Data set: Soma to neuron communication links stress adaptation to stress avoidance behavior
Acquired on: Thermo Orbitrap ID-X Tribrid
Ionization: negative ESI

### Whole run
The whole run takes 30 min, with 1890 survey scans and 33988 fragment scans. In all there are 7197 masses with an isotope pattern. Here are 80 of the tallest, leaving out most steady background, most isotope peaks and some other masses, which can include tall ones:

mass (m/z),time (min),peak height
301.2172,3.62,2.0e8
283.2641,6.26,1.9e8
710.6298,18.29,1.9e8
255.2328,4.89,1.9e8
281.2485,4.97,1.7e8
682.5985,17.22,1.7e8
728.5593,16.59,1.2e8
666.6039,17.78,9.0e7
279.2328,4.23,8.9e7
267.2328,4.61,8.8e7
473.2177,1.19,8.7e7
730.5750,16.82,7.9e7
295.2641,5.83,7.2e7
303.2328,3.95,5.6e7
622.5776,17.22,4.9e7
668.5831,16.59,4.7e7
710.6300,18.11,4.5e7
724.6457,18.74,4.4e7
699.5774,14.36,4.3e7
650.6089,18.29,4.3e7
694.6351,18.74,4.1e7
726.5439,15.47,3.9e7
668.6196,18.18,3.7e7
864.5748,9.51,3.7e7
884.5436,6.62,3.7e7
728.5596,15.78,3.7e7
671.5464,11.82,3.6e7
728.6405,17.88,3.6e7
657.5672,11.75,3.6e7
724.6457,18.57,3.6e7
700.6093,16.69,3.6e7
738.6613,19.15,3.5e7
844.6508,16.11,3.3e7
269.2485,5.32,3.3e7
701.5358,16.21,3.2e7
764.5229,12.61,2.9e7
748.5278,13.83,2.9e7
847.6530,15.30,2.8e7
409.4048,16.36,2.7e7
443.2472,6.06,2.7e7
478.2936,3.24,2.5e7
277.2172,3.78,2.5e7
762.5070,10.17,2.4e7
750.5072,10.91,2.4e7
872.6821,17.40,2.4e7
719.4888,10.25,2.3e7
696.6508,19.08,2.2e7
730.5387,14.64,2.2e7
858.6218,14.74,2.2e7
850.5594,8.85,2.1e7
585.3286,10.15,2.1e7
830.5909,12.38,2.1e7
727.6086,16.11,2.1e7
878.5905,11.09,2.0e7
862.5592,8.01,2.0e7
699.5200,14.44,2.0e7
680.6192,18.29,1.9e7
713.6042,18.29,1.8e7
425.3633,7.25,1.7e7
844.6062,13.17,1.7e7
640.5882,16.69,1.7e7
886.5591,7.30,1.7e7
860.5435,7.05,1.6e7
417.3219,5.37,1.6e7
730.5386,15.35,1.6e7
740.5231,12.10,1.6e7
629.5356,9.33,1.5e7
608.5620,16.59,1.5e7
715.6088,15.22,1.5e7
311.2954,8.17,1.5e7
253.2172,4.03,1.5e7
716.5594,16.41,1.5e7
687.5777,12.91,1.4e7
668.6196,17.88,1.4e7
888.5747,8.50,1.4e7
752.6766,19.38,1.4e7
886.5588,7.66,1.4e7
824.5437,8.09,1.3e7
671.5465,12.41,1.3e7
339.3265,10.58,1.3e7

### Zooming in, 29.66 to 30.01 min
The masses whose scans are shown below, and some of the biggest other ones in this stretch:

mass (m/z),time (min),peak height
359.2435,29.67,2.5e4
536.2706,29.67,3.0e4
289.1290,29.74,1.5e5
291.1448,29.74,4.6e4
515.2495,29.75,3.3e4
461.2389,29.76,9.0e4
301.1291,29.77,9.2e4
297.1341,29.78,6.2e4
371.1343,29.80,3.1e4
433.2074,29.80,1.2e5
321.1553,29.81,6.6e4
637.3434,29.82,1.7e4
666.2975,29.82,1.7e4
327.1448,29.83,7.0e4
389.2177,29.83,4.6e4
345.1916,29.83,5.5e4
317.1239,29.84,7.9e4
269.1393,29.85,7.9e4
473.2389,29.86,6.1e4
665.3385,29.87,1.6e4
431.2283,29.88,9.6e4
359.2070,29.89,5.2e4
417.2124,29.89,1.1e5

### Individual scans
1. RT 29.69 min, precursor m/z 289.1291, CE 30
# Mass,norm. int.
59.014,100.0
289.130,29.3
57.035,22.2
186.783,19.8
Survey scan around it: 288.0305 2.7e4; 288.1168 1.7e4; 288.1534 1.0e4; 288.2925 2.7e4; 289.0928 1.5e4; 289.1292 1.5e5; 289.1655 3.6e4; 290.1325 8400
Tentative composition C13H21O7-. Estimated probability 0.72.
Peaks:
289.130 precursor
59.014 C2H3O2-
57.035 C3H5O-

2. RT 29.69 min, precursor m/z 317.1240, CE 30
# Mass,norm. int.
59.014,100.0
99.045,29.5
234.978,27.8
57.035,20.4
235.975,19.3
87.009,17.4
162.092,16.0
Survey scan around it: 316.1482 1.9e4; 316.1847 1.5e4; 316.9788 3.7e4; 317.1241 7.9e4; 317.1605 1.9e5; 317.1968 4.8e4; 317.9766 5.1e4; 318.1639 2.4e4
The ion is C14H21O8-. This scan alone may not settle the call. Estimated probability 0.96. The spectrum may be mixed.
Peaks:
99.045 C5H7O2-
87.009 C3H3O3-
59.014 C2H3O2-
57.035 C3H5O-

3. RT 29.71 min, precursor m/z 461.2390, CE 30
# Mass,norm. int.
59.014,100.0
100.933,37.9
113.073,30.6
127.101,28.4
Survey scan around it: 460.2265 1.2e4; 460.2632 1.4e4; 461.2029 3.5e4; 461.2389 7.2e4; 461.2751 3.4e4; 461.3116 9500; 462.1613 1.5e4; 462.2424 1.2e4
The ion is C22H37O10-. This scan alone may not settle the call. Estimated probability 0.98. The spectrum may be mixed.
Peaks:
59.014 C2H3O2-

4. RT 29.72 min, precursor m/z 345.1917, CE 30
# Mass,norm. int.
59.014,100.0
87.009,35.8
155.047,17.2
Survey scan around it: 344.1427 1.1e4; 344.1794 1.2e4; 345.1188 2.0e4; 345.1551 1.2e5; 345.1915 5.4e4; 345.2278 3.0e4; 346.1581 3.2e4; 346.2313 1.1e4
The ion is C17H29O7-. This scan alone may not settle the call. Estimated probability 0.96. The spectrum may be mixed.
Peaks:
87.009 C3H3O3-
59.014 C2H3O2-

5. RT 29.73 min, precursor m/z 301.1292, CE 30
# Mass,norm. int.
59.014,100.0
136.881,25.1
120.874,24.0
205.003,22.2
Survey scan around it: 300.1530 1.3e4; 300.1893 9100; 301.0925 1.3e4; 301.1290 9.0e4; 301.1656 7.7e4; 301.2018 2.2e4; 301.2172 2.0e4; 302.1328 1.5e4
The ion is C14H21O7-. This scan alone may not settle the call. Estimated probability 0.96. The spectrum may be mixed.
Peaks:
59.014 C2H3O2-

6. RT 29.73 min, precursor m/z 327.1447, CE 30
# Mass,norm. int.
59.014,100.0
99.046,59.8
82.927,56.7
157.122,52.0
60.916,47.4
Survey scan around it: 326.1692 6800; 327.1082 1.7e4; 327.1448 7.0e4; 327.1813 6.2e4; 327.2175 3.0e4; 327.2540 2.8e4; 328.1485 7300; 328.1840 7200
Tentative composition C16H23O7-. This scan alone may not settle the call. Estimated probability 0.71. The spectrum may be mixed.
Peaks:
99.046 C5H7O2-
59.014 C2H3O2-

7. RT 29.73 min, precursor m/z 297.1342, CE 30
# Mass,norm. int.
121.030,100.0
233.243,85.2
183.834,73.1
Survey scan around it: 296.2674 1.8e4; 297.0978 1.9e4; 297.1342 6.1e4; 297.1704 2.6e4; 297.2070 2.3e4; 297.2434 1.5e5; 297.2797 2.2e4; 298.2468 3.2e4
Tentative composition C15H21O6-. The spectrum may be mixed.

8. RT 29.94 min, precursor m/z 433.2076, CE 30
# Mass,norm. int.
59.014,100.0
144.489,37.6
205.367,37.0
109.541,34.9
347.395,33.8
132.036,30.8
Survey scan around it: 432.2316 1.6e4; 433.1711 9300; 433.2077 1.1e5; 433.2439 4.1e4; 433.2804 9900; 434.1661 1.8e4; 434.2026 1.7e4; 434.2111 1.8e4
Tentative composition C20H33O10-. This scan alone may not settle the call. Some main peaks are unassigned, so the spectrum may be mixed.

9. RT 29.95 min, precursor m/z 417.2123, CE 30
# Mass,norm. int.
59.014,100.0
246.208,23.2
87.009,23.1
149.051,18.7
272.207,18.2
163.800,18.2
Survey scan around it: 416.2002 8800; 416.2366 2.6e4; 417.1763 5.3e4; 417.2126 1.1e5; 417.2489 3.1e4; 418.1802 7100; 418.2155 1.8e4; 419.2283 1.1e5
The ion is C20H33O9-. This scan alone may not settle the call. Estimated probability 0.95.
Peaks:
87.009 C3H3O3-
59.014 C2H3O2-

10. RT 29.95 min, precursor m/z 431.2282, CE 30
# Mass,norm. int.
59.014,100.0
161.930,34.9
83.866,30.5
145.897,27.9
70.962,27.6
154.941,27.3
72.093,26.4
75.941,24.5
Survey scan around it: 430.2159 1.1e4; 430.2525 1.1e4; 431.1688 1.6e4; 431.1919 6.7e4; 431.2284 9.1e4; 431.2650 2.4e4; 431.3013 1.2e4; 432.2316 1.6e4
The ion is C21H35O9-. This scan alone may not settle the call. Some main peaks are unassigned, so the spectrum may be mixed. The spectrum may be mixed.

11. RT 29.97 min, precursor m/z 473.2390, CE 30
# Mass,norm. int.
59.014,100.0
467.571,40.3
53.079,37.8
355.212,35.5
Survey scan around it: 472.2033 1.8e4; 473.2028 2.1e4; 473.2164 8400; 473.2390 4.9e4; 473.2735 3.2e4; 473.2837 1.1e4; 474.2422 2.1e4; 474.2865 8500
Tentative composition C23H37O10-. This ion alone may not settle the call. Estimated probability 0.78. The spectrum may be mixed.
Peaks:
355.212 C19H31O6-
59.014 C2H3O2-

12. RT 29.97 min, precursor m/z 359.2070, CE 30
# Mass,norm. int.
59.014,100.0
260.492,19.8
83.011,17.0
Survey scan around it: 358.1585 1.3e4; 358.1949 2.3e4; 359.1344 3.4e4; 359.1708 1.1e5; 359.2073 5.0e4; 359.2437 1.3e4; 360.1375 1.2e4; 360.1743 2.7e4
The ion is C18H31O7-. Estimated probability 0.92. The spectrum may be mixed.
Peaks:
59.014 C2H3O2-

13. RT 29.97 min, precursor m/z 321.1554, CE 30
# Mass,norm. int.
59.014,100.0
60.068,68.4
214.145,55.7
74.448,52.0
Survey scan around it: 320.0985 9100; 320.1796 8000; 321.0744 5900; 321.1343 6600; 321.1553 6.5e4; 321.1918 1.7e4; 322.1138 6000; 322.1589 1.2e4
Tentative composition C14H25O8-. This scan alone may not settle the call. Some main peaks are unassigned, so the spectrum may be mixed.

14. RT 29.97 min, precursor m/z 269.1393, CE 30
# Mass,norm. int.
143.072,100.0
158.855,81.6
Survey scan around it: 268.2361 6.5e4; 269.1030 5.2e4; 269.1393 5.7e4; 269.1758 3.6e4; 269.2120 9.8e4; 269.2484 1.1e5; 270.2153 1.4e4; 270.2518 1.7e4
Tentative composition C14H21O5-. This scan alone may not settle the call. Estimated probability 0.83. The spectrum may be mixed.
Peaks:
143.072 C7H11O3-

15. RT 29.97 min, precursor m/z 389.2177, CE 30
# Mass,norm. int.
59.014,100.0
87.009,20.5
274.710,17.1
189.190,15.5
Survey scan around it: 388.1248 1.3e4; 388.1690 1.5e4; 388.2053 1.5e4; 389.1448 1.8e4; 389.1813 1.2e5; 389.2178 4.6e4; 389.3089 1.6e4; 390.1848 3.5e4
Tentative composition C19H33O8-. Estimated probability 0.64. The spectrum may be mixed.
Peaks:
87.009 C3H3O3-
59.014 C2H3O2-

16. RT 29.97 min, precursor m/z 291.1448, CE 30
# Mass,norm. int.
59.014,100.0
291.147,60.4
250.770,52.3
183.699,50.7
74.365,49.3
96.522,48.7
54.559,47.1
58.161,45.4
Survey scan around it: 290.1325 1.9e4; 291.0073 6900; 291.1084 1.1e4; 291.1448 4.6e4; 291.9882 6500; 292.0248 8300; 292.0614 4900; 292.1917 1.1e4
The ion is C13H23O7-. This ion alone may not settle the call. Some main peaks are unassigned, so the spectrum may be mixed.

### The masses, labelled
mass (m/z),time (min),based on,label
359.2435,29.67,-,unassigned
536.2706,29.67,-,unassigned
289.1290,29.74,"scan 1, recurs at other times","tentatively C13H21O7- (perhaps background, or a peak's tail)"
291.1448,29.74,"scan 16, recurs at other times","probably C13H23O7- (the spectrum may be mixed) (perhaps background, or a peak's tail)"
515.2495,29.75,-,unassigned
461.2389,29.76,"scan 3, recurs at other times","probably C22H37O10- (the spectrum may be mixed) (perhaps background, or a peak's tail)"
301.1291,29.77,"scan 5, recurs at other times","probably C14H21O7- (the spectrum may be mixed) (perhaps background, or a peak's tail)"
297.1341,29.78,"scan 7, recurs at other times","tentatively C15H21O6- (the spectrum may be mixed) (perhaps background, or a peak's tail)"
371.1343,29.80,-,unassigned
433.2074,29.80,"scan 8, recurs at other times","tentatively C20H33O10- (the spectrum may be mixed) (perhaps background, or a peak's tail)"
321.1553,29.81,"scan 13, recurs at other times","tentatively C14H25O8- (the spectrum may be mixed) (perhaps background, or a peak's tail)"
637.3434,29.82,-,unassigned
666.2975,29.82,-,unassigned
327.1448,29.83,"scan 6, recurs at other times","tentatively C16H23O7- (the spectrum may be mixed) (perhaps background, or a peak's tail)"
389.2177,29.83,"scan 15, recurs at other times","tentatively C19H33O8- (the spectrum may be mixed) (perhaps background, or a peak's tail)"
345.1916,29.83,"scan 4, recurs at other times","probably C17H29O7- (the spectrum may be mixed) (perhaps background, or a peak's tail)"
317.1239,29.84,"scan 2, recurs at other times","probably C14H21O8- (the spectrum may be mixed) (perhaps background, or a peak's tail)"
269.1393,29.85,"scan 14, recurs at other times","tentatively C14H21O5- (the spectrum may be mixed) (perhaps background, or a peak's tail)"
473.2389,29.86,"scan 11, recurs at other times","tentatively C23H37O10- (the spectrum may be mixed) (perhaps background, or a peak's tail)"
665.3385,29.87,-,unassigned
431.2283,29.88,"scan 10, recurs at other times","probably C21H35O9- (the spectrum may be mixed) (perhaps background, or a peak's tail)"
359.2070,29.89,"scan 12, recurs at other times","C18H31O7- (the spectrum may be mixed) (perhaps background, or a peak's tail)"
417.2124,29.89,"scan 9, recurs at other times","probably C20H33O9- (perhaps background, or a peak's tail)"